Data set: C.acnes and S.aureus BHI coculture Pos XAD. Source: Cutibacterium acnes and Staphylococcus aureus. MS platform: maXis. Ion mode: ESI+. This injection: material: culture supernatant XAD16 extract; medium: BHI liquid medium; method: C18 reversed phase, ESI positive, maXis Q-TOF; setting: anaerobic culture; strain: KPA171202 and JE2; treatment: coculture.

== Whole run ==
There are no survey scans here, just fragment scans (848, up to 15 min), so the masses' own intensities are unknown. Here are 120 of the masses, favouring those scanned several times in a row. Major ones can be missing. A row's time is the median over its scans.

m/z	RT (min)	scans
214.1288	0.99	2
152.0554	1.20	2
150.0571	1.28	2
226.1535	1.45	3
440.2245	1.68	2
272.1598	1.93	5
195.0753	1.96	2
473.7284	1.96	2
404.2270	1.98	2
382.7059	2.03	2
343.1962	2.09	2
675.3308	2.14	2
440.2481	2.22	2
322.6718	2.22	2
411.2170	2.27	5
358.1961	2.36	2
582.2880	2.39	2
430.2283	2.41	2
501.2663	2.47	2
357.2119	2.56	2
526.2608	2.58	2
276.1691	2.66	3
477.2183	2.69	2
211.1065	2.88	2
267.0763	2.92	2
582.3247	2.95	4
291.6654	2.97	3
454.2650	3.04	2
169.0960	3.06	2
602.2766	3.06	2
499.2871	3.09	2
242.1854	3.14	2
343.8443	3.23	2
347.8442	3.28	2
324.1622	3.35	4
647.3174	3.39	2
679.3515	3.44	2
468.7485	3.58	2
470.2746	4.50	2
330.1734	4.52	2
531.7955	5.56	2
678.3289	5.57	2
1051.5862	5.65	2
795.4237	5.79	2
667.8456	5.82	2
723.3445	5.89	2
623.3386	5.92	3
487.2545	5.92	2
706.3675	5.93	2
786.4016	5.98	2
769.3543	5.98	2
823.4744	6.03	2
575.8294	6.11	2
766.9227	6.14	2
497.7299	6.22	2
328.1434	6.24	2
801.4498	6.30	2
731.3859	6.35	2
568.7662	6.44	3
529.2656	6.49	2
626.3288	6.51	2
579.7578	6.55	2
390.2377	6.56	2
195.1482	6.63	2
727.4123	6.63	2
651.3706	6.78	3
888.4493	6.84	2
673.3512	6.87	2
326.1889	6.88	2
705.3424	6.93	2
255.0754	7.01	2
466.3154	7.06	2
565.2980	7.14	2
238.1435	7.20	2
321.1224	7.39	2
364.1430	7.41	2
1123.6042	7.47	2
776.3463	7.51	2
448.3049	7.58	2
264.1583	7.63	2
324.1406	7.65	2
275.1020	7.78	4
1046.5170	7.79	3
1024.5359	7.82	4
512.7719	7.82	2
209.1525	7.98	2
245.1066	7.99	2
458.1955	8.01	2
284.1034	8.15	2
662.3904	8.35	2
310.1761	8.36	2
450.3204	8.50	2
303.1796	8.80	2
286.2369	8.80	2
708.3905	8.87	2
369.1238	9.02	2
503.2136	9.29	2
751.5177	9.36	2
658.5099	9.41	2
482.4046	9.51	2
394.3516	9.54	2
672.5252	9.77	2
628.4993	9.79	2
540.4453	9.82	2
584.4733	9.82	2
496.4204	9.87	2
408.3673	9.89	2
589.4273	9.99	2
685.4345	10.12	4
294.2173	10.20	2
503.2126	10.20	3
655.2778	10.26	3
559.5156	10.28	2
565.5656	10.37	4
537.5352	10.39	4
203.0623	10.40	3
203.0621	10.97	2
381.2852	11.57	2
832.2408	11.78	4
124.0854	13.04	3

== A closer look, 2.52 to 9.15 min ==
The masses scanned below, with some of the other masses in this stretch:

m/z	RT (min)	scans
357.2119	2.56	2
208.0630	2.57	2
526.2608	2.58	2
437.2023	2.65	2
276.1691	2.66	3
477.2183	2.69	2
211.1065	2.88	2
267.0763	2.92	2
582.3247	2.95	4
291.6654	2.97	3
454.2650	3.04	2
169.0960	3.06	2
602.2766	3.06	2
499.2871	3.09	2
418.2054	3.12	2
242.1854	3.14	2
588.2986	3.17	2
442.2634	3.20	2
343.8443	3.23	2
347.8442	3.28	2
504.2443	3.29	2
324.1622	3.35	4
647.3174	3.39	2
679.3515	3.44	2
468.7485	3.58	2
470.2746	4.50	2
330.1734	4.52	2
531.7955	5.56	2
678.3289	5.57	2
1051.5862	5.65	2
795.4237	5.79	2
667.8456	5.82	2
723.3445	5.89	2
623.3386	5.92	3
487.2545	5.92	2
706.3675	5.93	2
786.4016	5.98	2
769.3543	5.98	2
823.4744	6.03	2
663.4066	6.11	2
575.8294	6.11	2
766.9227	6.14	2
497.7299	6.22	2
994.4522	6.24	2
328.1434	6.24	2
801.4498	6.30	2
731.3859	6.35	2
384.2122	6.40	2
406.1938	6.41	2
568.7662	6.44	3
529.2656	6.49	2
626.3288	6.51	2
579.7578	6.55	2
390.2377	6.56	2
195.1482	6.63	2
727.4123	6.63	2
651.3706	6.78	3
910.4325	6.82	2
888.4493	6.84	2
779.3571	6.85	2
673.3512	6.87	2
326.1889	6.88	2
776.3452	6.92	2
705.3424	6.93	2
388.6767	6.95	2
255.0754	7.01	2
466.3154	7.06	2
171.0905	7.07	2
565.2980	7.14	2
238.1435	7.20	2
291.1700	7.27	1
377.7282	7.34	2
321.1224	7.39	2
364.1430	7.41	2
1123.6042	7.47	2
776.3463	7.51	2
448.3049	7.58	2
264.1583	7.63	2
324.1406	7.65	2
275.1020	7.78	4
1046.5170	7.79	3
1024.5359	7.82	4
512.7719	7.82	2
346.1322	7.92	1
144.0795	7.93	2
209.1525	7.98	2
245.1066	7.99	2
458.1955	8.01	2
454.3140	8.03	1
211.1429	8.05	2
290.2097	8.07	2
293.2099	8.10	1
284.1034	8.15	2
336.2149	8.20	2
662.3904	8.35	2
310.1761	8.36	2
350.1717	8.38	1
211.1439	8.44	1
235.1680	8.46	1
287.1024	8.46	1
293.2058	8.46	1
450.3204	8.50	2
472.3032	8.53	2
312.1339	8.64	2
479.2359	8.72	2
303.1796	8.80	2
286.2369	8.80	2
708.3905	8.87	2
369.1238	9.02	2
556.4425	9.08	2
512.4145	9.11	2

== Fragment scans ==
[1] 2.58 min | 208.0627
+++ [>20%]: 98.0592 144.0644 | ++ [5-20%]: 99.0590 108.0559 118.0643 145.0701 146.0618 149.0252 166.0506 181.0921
C7H14NO4S+; most likely C7H13NO4S as [M+H]+. No structure assigned. (p = 0.98). Class: Carboxylic acids and derivatives.
Assigned peaks: 98.0592 = C5H8NO+ | 108.0559 = C7H8O+• | 144.0644 = C6H10NO3+ | 146.0618 = C6H12NOS+ | 149.0252 = C5H9O3S+
Structure candidates for C7H13NO4S [M+H]+, most likely first: 0.40 N-Acetylmethionine sulfoxide, CC(=O)NC(CCS(C)=O)C(=O)O | 0.60 none of these

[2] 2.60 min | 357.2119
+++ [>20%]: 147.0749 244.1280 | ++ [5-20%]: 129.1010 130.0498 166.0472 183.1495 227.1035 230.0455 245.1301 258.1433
C16H29N4O5+; most likely C16H28N4O5 as [M+H]+. No structure assigned. (p = 0.98).
Assigned peaks: 129.1010 = C6H13N2O+ | 130.0498 = C5H8NO3+ | 147.0749 = C5H11N2O3+ | 244.1280 = C10H18N3O4+ | 258.1433 = C11H20N3O4+
Structure candidates for C16H28N4O5 [M+H]+, most likely first: 0.23 Ile-Pro-Gln, CCC(C)C(N)C(=O)N1CCCC1C(=O)NC(CCC(N)=O)C(=O)O | 0.11 Leu-Pro-Gln, CC(C)CC(N)C(=O)N1CCCC1C(=O)NC(CCC(N)=O)C(=O)O | 0.66 none of these

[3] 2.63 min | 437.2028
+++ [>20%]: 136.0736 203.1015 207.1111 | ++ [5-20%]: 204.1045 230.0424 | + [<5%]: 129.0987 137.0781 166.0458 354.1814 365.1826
C20H29N4O7+; most likely C20H28N4O7 as [M+H]+. No structure assigned. (p = 0.94). Class: Polypeptides.
Assigned peaks: 136.0736 = C6H8N4+• | 203.1015 = C8H15N2O4+ | 207.1111 = C11H15N2O2+ | 230.0424 = C12H8NO4+
Structure candidates for C20H28N4O7 [M+H]+, most likely first: 0.21 CC(N)C(=O)NC(Cc1ccc(O)cc1)C(=O)N1CCCC1C(=O)NC(CO)C(=O)O (in silico) | 0.79 none of these

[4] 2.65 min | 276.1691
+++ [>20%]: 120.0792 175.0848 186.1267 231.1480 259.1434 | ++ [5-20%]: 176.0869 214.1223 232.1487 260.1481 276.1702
Ion formula C15H22N3O2+; adduct and structure open. (p = 1.00). Class: Carboxylic acids and derivatives.
Assigned peaks: 120.0792 = C8H10N+ | 175.0848 = C10H11N2O+ | 186.1267 = C13H16N+ | 214.1223 = C14H16NO+ | 231.1480 = C14H19N2O+ | 259.1434 = C15H19N2O2+ | 276.1702 = C15H22N3O2+ (precursor)

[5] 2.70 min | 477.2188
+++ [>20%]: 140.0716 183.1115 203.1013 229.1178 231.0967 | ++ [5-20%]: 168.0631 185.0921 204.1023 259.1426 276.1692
C19H33N4O10+; most likely C19H32N4O10 as [M+H]+. No structure assigned. (p = 0.95). Class: Polypeptides.
Assigned peaks: 183.1115 = C9H15N2O2+ | 203.1013 = C8H15N2O4+ | 229.1178 = C10H17N2O4+ | 231.0967 = C9H15N2O5+ | 259.1426 = C15H19N2O2+ | 276.1692 = C15H22N3O2+
Structure candidates for C19H32N4O10 [M+H]+, most likely first: 0.14 CC(C)C(NC(=O)C(CCC(=O)O)NC(=O)C(CCC(=O)O)NC(=O)C(N)C(C)O)C(=O)O (in silico) | 0.86 none of these

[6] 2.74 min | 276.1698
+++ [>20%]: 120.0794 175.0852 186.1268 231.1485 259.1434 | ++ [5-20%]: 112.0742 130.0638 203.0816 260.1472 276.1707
Ion formula C15H22N3O2+; adduct and structure open. (p = 1.00). Class: Carboxylic acids and derivatives.
Assigned peaks: 112.0742 = C6H10NO+ | 120.0794 = C8H10N+ | 130.0638 = C9H8N+ | 175.0852 = C10H11N2O+ | 186.1268 = C13H16N+ | 231.1485 = C14H19N2O+ | 259.1434 = C15H19N2O2+ | 276.1707 = C15H22N3O2+ (precursor)

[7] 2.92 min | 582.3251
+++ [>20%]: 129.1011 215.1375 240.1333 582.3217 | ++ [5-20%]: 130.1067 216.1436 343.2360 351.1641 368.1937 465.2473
C26H44N7O8+; most likely C26H43N7O8 as [M+H]+. No structure assigned. (p = 0.96). Class: Polypeptides.
Assigned peaks: 129.1011 = C6H13N2O+ | 215.1375 = C10H19N2O3+ | 240.1333 = C11H18N3O3+ | 343.2360 = C21H31N2O2+ | 351.1641 = C16H23N4O5+ | 582.3217 = C26H44N7O8+ (precursor)
Structure candidates for C26H43N7O8 [M+H]+, most likely first: 0.17 CC(C)C(NC(=O)C1CCCN1C(=O)C(CCCCN)NC(=O)C(CCC(N)=O)NC(=O)C1CCC(=O)N1)C(=O)O (in silico) | 0.83 none of these

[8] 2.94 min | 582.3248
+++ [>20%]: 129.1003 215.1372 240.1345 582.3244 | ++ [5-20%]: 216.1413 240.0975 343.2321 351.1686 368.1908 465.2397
C26H44N7O8+; most likely C26H43N7O8 as [M+H]+. No structure assigned. (p = 0.95). Class: Polypeptides.
Assigned peaks: 215.1372 = C10H19N2O3+ | 343.2321 = C16H31N4O4+ | 368.1908 = C16H26N5O5+ | 465.2397 = C21H33N6O6+ | 582.3244 = C26H44N7O8+ (precursor)

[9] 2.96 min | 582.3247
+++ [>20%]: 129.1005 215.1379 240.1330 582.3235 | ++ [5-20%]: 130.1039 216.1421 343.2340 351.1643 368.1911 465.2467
C26H44N7O8+; most likely C26H43N7O8 as [M+H]+. No structure assigned. (p = 0.99). Class: Polypeptides.
Assigned peaks: 129.1005 = C6H13N2O+ | 215.1379 = C10H19N2O3+ | 240.1330 = C11H18N3O3+ | 351.1643 = C16H23N4O5+ | 368.1911 = C16H26N5O5+ | 582.3235 = C26H44N7O8+ (precursor)
Structure candidates for C26H43N7O8 [M+H]+, most likely first: 0.17 CC(C)C(NC(=O)C1CCCN1C(=O)C(CCCCN)NC(=O)C(CCC(N)=O)NC(=O)C1CCC(=O)N1)C(=O)O (in silico) | 0.83 none of these

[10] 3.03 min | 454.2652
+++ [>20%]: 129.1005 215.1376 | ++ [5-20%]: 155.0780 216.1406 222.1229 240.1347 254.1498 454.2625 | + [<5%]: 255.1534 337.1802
C21H36N5O6+; most likely C21H35N5O6 as [M+H]+. No structure assigned. (p = 0.96). Class: Polypeptides.
Assigned peaks: 129.1005 = C6H13N2O+ | 215.1376 = C10H19N2O3+ | 222.1229 = C11H16N3O2+ | 454.2625 = C21H36N5O6+ (precursor)
Structure candidates for C21H35N5O6 [M+H]+, most likely first: 0.22 CC(C)C(NC(=O)C1CCCN1C(=O)C(CCCCN)NC(=O)C1CCC(=O)N1)C(=O)O (in silico) | 0.78 none of these

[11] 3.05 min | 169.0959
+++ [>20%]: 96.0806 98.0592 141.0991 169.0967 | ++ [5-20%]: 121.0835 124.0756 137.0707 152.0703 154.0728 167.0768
C8H13N2O2+; most likely C8H12N2O2 as [M+H]+. No structure assigned. (p = 0.93).
Assigned peaks: 96.0806 = C6H10N+ | 98.0592 = C5H8NO+ | 124.0756 = C7H10NO+ | 137.0707 = C7H9N2O+ | 152.0703 = C8H10NO2+ | 154.0728 = C7H10N2O2+• | 169.0967 = C8H13N2O2+ (precursor)
Structure candidates for C8H12N2O2 [M+H]+, most likely first: 0.49 Cyclo(-Ala-Pro), CC1N=C(O)C2CCCN2C1=O | 0.15 3-methyl-6-propan-2-ylidenepiperazine-2,5-dione, CC(C)=C1NC(=O)C(C)NC1=O | 0.36 none of these

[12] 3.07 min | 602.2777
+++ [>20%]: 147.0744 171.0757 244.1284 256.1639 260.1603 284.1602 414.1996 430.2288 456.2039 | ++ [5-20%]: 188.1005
C24H40N7O11+; most likely C24H39N7O11 as [M+H]+. No structure assigned. (p = 0.96). Class: Carboxylic acids and derivatives.
Assigned peaks: 147.0744 = C5H11N2O3+ | 171.0757 = C7H11N2O3+ | 256.1639 = C12H22N3O3+ | 260.1603 = C12H18N7+ | 414.1996 = C22H28N3O5+

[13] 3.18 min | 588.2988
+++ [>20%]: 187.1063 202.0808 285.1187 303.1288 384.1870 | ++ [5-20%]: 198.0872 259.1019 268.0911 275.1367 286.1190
C24H42N7O10+; most likely C24H41N7O10 as [M+H]+. No structure assigned. (p = 0.96). Class: Carboxylic acids and derivatives.
Assigned peaks: 187.1063 = C8H15N2O3+ | 275.1367 = C15H19N2O3+ | 303.1288 = C11H19N4O6+

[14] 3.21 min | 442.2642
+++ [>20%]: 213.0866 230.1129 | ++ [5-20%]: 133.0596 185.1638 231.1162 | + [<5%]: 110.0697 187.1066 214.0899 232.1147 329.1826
C20H36N5O6+; most likely C20H35N5O6 as [M+H]+. No structure assigned. (p = 1.00).
Assigned peaks: 133.0596 = C4H9N2O3+ | 185.1638 = C10H21N2O+ | 213.0866 = C9H13N2O4+ | 230.1129 = C9H16N3O4+
Structure candidates for C20H35N5O6 [M+H]+, most likely first: 0.10 CCC(C)C(N)C(=O)NC(C(=O)N1CCCC1C(=O)NC(CC(N)=O)C(=O)O)C(C)C (in silico) | 0.07 CC(C)CC(N)C(=O)NC(C(=O)N1CCCC1C(=O)NC(CC(N)=O)C(=O)O)C(C)C (in silico) | 0.83 none of these

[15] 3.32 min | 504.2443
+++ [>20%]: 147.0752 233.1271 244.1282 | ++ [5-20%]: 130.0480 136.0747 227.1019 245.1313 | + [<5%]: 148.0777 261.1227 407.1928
C24H34N5O7+; most likely C24H33N5O7 as [M+H]+. No structure assigned. (p = 0.99). Class: Polypeptides.
Assigned peaks: 130.0480 = C5H8NO3+ | 136.0747 = C8H10NO+ | 147.0752 = C5H11N2O3+ | 227.1019 = C10H15N2O4+ | 233.1271 = C13H17N2O2+ | 244.1282 = C10H18N3O4+ | 261.1227 = C14H17N2O3+
Structure candidates for C24H33N5O7 [M+H]+, most likely first: 0.23 NC(=O)CCC(NC(=O)C1CCCN1C(=O)C(Cc1ccc(O)cc1)NC(=O)C1CCCN1)C(=O)O (in silico) | 0.77 none of these

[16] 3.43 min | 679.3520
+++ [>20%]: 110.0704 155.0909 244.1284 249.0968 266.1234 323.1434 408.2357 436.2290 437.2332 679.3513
C29H47N10O9+; most likely C29H46N10O9 as [M+H]+. No structure assigned. (p = 0.99). Class: Polypeptides.
Assigned peaks: 110.0704 = C5H8N3+ | 155.0909 = C6H11N4O+ | 249.0968 = C11H13N4O3+ | 266.1234 = C11H16N5O3+ | 679.3513 = C29H47N10O9+ (precursor)
Structure candidates for C29H46N10O9 [M+H]+, most likely first: 0.46 CC(C)CC(NC(=O)CNC(=O)C(CCC(N)=O)NC(=O)C(N)Cc1cnc[nH]1)C(=O)N1CCCC1C(=O)NC(CCC(N)=O)C(=O)O | 0.05 CCC(C)C(NC(=O)CNC(=O)C(CCC(N)=O)NC(=O)C(N)Cc1cnc[nH]1)C(=O)N1CCCC1C(=O)NC(CCC(N)=O)C(=O)O (in silico) | 0.49 none of these

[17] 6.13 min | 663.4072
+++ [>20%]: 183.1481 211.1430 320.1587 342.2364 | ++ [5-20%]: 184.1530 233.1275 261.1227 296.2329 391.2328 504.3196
C33H55N6O8+; most likely C33H54N6O8 as [M+H]+. No structure assigned. (p = 0.97). Class: Polypeptides.
Assigned peaks: 183.1481 = C10H19N2O+ | 211.1430 = C11H19N2O2+ | 233.1275 = C13H17N2O2+ | 261.1227 = C14H17N2O3+ | 320.1587 = C16H22N3O4+ | 342.2364 = C17H32N3O4+ | 391.2328 = C20H31N4O4+ | 504.3196 = C31H42N3O3+

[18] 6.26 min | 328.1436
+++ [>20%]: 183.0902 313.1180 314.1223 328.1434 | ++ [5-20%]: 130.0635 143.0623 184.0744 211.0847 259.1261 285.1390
C21H18N3O+; most likely C21H17N3O as [M+H]+. No structure assigned. (p = 0.92). Class: Indoles and derivatives.
Assigned peaks: 130.0635 = C9H8N+ | 183.0902 = C12H11N2+ | 211.0847 = C13H11N2O+ | 313.1180 = C20H15N3O+• | 328.1434 = C21H18N3O+ (precursor)
Structure candidates for C21H17N3O [M+H]+, most likely first: 0.08 CC1(c2c[nH]c3ccccc23)C=C(O)C(c2c[nH]c3ccccc23)=N1 (in silico) | 0.04 CC1N=C(c2c[nH]c3ccccc23)C=C1c1c(O)[nH]c2ccccc12 (in silico) | 0.04 CC1(c2c[nH]c3ccccc23)CC(c2c[nH]c3ccccc23)=NC1=O (in silico) | 0.84 none of these

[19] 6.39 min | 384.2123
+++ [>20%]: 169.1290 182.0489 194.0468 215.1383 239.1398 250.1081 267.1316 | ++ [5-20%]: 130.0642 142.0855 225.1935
C18H30N3O6+; most likely C18H29N3O6 as [M+H]+. No structure assigned. (p = 0.91).
Assigned peaks: 130.0642 = C9H8N+ | 142.0855 = C7H12NO2+ | 215.1383 = C10H19N2O3+ | 225.1935 = C13H25N2O+ | 250.1081 = C16H14N2O+• | 267.1316 = C13H19N2O4+

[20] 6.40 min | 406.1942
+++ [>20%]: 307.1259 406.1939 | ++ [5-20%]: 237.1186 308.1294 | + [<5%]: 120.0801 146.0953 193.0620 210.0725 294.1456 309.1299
Appears at about the same time as scan 19, and the two masses fit one molecule, C18H29N3O6, as [M+H]+ there and [M+Na]+ here. So this ion is probably C18H29N3NaO6+.
Assigned peaks: 237.1186 = C10H18N2NaO3+ | 406.1939 = C18H29N3NaO6+ (precursor)

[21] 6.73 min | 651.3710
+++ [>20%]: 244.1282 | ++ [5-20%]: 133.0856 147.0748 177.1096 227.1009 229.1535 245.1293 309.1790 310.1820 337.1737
Ion formula C31H51N6O9+; adduct and structure open. (p = 0.95).
Assigned peaks: 147.0748 = C5H11N2O3+ | 229.1535 = C11H21N2O3+ | 244.1282 = C10H18N3O4+

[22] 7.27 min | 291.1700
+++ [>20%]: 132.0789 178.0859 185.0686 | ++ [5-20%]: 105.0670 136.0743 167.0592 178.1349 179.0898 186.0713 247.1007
C16H23N2O3+; most likely C16H22N2O3 as [M+H]+. No structure assigned. This scan alone may not settle the call. (p = 0.90).
Assigned peaks: 132.0789 = C9H10N+ | 136.0743 = C8H10NO+ | 178.0859 = C10H12NO2+

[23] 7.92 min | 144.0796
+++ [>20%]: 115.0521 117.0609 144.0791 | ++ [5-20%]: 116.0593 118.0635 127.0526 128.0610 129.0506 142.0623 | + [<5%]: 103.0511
Ion formula C10H10N+; adduct and structure open. This scan alone may not settle the call.

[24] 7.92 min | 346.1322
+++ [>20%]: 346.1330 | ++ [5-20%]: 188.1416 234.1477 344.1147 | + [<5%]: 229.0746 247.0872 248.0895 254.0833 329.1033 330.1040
Losses from the precursor: NH3 to 329.1033. Ranked ion formulas (unconfirmed): C15H24NO6S+ 0.08. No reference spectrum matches.

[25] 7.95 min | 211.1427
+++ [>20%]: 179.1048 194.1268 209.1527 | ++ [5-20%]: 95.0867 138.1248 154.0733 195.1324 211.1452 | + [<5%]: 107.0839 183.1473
Ion formula C11H19N2O2+; adduct and structure open. Some main peaks are unassigned, so the spectrum may be mixed.

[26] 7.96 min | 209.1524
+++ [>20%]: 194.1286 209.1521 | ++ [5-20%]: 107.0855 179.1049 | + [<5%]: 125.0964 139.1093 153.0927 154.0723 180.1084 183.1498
C13H21O2+; most likely C13H20O2 as [M+H]+. No structure assigned. This scan alone may not settle the call. (p = 0.73).
Assigned peaks: 107.0855 = C8H11+ | 179.1049 = C11H15O2+ | 194.1286 = C12H18O2+• | 209.1521 = C13H21O2+ (precursor)

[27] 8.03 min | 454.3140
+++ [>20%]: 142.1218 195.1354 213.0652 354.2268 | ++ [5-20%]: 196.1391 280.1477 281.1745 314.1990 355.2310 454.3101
Ion formula probably C25H44NO6+. (p = 0.57).
Assigned peaks: 142.1218 = C8H16NO+ | 195.1354 = C12H19O2+ | 281.1745 = C16H25O4+ | 354.2268 = C19H32NO5+ | 454.3101 = C25H44NO6+ (precursor)

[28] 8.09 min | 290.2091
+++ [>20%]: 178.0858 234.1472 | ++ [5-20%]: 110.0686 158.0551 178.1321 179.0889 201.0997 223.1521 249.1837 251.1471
Losses from the precursor: C4H8 to 234.1472. Ranked ion formulas (unconfirmed): C18H28NO2+ 0.35. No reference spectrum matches.

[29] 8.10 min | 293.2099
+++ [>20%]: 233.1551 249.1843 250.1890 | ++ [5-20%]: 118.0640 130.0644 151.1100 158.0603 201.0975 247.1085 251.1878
Ion formula probably C18H29O3+. (p = 0.59).
Assigned peaks: 151.1100 = C10H15O+ | 249.1843 = C16H25O2+

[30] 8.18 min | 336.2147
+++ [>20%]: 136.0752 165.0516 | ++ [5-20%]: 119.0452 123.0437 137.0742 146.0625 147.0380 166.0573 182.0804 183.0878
Tentatively C10:0 N-Acyl Tyrosine, CCCCCCCCCC(=O)NC(Cc1ccc(O)cc1)C(=O)O or a related isomer (C19H29NO4, [M+H]+). This scan alone may not settle the call. (p = 0.69).
Assigned peaks: 123.0437 = C7H7O2+ | 136.0752 = C8H10NO+ | 182.0804 = C9H12NO3+
Structure candidates for C19H29NO4 [M+H]+, most likely first: 0.39 C10:0 N-Acyl Tyrosine, CCCCCCCCCC(=O)NC(Cc1ccc(O)cc1)C(=O)O | 0.61 none of these

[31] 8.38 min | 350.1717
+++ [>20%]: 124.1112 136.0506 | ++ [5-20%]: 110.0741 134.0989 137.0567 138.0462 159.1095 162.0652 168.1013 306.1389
Small ions: 124.1112 C8H14N+. Formula: undetermined. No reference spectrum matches.

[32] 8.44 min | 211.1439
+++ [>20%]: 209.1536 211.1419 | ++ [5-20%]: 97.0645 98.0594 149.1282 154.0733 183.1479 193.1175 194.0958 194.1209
Ion formula probably C11H19N2O2+. Some main peaks are unassigned, so the spectrum may be mixed.

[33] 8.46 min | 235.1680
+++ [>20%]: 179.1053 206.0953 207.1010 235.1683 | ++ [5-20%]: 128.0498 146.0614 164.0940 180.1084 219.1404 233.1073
[M+H]+ of C15H22O2, probably 3,5-Ditert-butyl-4-hydroxybenzaldehyde, CC(C)(C)c1cc(C=O)cc(C(C)(C)C)c1O.

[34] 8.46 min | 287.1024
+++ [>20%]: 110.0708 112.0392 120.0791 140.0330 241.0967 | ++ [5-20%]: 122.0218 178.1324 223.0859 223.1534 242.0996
[M+H]+ of C15H14N2O4; best candidate, uncertain: O=C(NC(Cc1ccccc1)C(=O)O)c1ncccc1O. (p = 0.57). Class: Carboxylic acids and derivatives.
Assigned peaks: 112.0392 = C5H6NO2+ | 120.0791 = C8H10N+ | 122.0218 = C6H4NO2+ | 140.0330 = C6H6NO3+ | 223.0859 = C14H11N2O+ | 241.0967 = C14H13N2O2+
Structure candidates for C15H14N2O4 [M+H]+, most likely first: 0.57 O=C(NC(Cc1ccccc1)C(=O)O)c1ncccc1O | 0.43 none of these

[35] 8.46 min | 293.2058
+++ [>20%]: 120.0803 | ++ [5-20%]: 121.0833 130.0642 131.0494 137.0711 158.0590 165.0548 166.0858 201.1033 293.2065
Small ions: 120.0803 C8H10N+. Possible markers: 120.0803 (phenylalanine immonium). Formula: undetermined. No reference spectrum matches.

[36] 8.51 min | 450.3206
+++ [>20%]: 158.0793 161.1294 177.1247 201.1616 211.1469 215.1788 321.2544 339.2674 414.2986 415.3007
[M+H]+ of C26H43NO5: Glycoursodeoxycholic acid, CC(CCC(=O)NCC(=O)O)C1CCC2C3C(O)CC4CC(O)CCC4(C)C3CCC12C, or an isomer much like it. (p = 0.98). Class: Steroids and steroid derivatives.
Assigned peaks: 158.0793 = C7H12NO3+ | 201.1616 = C15H21+ | 211.1469 = C16H19+ | 215.1788 = C16H23+ | 321.2544 = C24H33+ | 339.2674 = C24H35O+ | 414.2986 = C26H40NO3+
Structure candidates for C26H43NO5 [M+H]+, most likely first: 0.41 Glycoursodeoxycholic acid, CC(CCC(=O)NCC(=O)O)C1CCC2C3C(O)CC4CC(O)CCC4(C)C3CCC12C | 0.03 glycodeoxycholic acid, CC(CCC(=O)NCC(=O)O)C1CCC2C3CCC4CC(O)CCC4(C)C3CC(O)C12C | 0.56 none of these

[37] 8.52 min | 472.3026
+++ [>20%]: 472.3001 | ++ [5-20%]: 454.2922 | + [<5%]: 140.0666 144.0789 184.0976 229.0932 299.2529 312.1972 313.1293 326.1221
Appears at about the same time as scan 36, and together they fit one molecule, C26H43NO5, as [M+H]+ there and [M+Na]+ here. The ion is then C26H43NNaO5+.

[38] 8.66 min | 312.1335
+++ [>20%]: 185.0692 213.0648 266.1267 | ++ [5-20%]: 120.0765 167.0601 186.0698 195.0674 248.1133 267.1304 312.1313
[M+H]+ of C17H17N3O3; best candidate, uncertain: CC(C)C(NC(=O)c1cc2c(cn1)[nH]c1ccccc12)C(=O)O. (p = 0.54).
Assigned peaks: 120.0765 = C3H10N3O2+ | 167.0601 = C11H7N2+ | 185.0692 = C11H9N2O+ | 213.0648 = C12H9N2O2+ | 248.1133 = C13H16N2O3+• | 266.1267 = C16H16N3O+ | 312.1313 = C17H18N3O3+ (precursor)
Structure candidates for C17H17N3O3 [M+H]+, most likely first: 0.54 CC(C)C(NC(=O)c1cc2c(cn1)[nH]c1ccccc12)C(=O)O | 0.05 CC(C)C(NC(=O)c1nccc2c1[nH]c1ccccc12)C(=O)O (in silico) | 0.41 none of these

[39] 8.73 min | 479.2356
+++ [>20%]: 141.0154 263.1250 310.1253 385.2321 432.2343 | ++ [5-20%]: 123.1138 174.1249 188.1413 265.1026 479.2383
C22H36N2NaO8+; most likely C22H36N2O8 as [M+Na]+. No structure assigned. (p = 0.86).
Assigned peaks: 141.0154 = C4H6NaO4+ | 174.1249 = C10H17NNa+ | 188.1413 = C13H18N+ | 385.2321 = C19H33N2O6+ | 479.2383 = C22H36N2NaO8+ (precursor)

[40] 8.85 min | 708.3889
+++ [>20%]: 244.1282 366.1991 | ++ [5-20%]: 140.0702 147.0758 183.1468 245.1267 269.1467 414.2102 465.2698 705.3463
Ion formula probably C38H54N5O8+. This scan alone may not settle the call. (p = 0.52).
Assigned peaks: 140.0702 = C7H10NO2+ | 147.0758 = C5H11N2O3+ | 244.1282 = C10H18N3O4+ | 245.1267 = C14H17N2O2+ | 269.1467 = C13H21N2O4+ | 366.1991 = C18H28N3O5+

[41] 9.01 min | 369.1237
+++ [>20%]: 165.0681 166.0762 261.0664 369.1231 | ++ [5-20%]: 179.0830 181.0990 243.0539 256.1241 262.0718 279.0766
C21H22O4P+; most likely C21H21O4P as [M+H]+. No structure assigned. (p = 1.00). Class: Organic phosphoric acids and derivatives.
Assigned peaks: 165.0681 = C13H9+ | 166.0762 = C13H10+• | 181.0990 = C14H13+ | 256.1241 = C20H16+• | 369.1231 = C21H22O4P+ (precursor)
Structure candidates for C21H21O4P [M+H]+, most likely first: 0.21 Tri-o-tolyl phosphate, Cc1ccccc1OP(=O)(Oc1ccccc1C)Oc1ccccc1C | 0.15 Tris(4-methylphenyl) phosphate, Cc1ccc(OP(=O)(Oc2ccc(C)cc2)Oc2ccc(C)cc2)cc1 | 0.11 Tri-m-Tolyl Phosphate, Cc1cccc(OP(=O)(Oc2cccc(C)c2)Oc2cccc(C)c2)c1 | 0.03 Cc1ccc(OP(=O)(Oc2cccc(C)c2)Oc2cccc(C)c2)cc1 | 0.50 none of these

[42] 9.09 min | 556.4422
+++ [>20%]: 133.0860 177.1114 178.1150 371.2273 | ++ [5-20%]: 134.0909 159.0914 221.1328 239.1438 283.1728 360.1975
Ion formula C28H62NO9+; adduct and structure open. This scan alone may not settle the call.

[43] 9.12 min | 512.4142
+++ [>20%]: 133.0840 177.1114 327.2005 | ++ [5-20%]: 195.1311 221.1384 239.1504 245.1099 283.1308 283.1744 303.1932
C26H58NO8+; most likely C26H54O8 as [M+NH4]+. No structure assigned. (p = 0.75). Class: Organooxygen compounds.
Assigned peaks: 133.0840 = C6H13O3+ | 177.1114 = C8H17O4+ | 283.1744 = C12H27O7+ | 327.2005 = C14H31O8+
Structure candidates for C26H54O8 [M+NH4]+, most likely first: 0.38 Dodecylheptaglycol, CCCCCCCCCCCCOCCOCCOCCOCCOCCOCCOCCO | 0.62 none of these

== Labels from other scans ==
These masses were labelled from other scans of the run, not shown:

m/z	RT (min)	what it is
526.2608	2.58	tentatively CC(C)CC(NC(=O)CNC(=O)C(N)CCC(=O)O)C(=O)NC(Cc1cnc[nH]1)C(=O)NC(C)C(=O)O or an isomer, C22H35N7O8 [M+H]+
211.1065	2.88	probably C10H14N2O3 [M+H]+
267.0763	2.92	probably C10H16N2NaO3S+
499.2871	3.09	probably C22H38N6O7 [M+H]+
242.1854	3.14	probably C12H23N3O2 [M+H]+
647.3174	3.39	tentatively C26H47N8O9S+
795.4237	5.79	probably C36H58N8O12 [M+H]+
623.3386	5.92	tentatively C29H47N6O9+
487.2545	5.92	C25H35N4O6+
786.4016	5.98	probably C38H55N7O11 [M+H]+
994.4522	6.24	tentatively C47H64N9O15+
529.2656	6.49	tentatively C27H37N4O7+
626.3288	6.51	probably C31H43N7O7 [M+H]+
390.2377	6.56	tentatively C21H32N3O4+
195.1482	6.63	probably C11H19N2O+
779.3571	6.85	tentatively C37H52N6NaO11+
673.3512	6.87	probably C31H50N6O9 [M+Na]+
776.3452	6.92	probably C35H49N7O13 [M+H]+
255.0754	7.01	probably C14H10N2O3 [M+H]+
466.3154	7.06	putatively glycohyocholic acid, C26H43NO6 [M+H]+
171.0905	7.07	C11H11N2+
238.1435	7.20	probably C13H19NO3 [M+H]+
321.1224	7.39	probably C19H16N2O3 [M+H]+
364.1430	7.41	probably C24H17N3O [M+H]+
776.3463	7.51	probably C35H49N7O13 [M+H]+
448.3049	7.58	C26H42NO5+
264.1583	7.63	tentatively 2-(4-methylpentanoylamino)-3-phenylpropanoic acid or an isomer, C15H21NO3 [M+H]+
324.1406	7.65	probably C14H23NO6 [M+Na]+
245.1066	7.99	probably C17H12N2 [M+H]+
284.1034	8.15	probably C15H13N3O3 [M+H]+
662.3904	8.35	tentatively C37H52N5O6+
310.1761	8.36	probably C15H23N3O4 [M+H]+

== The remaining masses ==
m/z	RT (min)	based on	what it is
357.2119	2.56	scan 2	probably C16H28N4O5 [M+H]+
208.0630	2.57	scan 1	probably C7H13NO4S [M+H]+
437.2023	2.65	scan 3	probably C20H28N4O7 [M+H]+
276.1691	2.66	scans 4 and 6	C15H22N3O2+
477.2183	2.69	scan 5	probably C19H32N4O10 [M+H]+
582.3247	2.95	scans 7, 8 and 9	probably C26H43N7O8 [M+H]+
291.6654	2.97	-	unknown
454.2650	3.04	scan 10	probably C21H35N5O6 [M+H]+
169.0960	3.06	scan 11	probably C8H12N2O2 [M+H]+
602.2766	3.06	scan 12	probably C24H39N7O11 [M+H]+
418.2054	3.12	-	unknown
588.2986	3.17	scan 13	probably C24H41N7O10 [M+H]+
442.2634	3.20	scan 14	probably C20H35N5O6 [M+H]+
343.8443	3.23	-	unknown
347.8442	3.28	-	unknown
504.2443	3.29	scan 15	probably C24H33N5O7 [M+H]+
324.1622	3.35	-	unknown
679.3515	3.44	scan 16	probably C29H46N10O9 [M+H]+
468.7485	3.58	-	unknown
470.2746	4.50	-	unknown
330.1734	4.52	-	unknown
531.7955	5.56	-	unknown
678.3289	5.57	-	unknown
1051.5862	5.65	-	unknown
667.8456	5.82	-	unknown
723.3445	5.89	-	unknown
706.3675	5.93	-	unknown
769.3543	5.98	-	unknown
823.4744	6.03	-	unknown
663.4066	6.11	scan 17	probably C33H54N6O8 [M+H]+
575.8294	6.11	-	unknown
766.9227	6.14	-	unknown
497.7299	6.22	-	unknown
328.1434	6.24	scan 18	probably C21H17N3O [M+H]+
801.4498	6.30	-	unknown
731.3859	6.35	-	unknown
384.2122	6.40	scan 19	probably C18H29N3O6 [M+H]+
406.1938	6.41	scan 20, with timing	probably [M+Na]+ of the molecule that gives 384.2122 (C18H29N3O6)
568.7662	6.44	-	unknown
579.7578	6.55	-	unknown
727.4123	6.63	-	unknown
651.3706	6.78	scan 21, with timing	probably [M+H]+ of the molecule that gives 673.3512 (C31H50N6O9)
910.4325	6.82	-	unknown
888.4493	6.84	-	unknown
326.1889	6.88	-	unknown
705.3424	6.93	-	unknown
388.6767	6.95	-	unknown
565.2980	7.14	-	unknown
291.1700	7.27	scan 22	probably C16H22N2O3 [M+H]+
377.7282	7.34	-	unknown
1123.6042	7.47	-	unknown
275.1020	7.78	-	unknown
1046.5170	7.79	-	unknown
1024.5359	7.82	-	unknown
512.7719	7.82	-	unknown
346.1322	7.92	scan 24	unknown
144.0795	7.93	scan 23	probably C10H10N+
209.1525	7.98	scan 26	probably C13H20O2 [M+H]+
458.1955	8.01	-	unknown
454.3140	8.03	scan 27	tentatively C25H44NO6+
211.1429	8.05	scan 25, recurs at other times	probably C11H19N2O2+ (the spectrum may be mixed) (perhaps background, or a peak's tail)
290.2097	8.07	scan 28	unknown
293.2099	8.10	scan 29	tentatively C18H29O3+
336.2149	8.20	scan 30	tentatively C10:0 N-Acyl Tyrosine or an isomer, C19H29NO4 [M+H]+
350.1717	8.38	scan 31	unknown
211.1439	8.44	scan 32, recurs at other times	tentatively C11H19N2O2+ (the spectrum may be mixed) (perhaps background, or a peak's tail)
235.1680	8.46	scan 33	likely 3,5-Ditert-butyl-4-hydroxybenzaldehyde, C15H22O2 [M+H]+, usually a lab contaminant
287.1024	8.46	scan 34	tentatively O=C(NC(Cc1ccccc1)C(=O)O)c1ncccc1O, C15H14N2O4 [M+H]+
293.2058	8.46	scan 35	unknown
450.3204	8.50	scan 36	Glycoursodeoxycholic acid or an isomer, C26H43NO5 [M+H]+
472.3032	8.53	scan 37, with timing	probably [M+Na]+ of the molecule that gives 450.3204 (Glycoursodeoxycholic acid or an isomer)
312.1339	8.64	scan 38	tentatively CC(C)C(NC(=O)c1cc2c(cn1)[nH]c1ccccc12)C(=O)O, C17H17N3O3 [M+H]+
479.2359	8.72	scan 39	probably C22H36N2O8 [M+Na]+
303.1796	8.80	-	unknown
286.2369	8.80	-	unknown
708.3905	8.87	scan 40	tentatively C38H54N5O8+
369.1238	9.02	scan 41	probably C21H21O4P [M+H]+
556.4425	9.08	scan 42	probably C28H62NO9+
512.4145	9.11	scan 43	probably C26H54O8 [M+NH4]+

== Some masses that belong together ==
- At 6.40 min, 2 masses probably come from one molecule, C18H29N3O6: 384.2122 [M+H]+ and 406.1938 [M+Na]+.
- At 6.87 min, 2 masses probably come from one molecule, C31H50N6O9: 673.3512 [M+Na]+ and 651.3706 [M+H]+.
- At 8.50 min, 2 masses probably come from one molecule, Glycoursodeoxycholic acid or an isomer (C26H43NO5): 450.3204 [M+H]+ and 472.3032 [M+Na]+.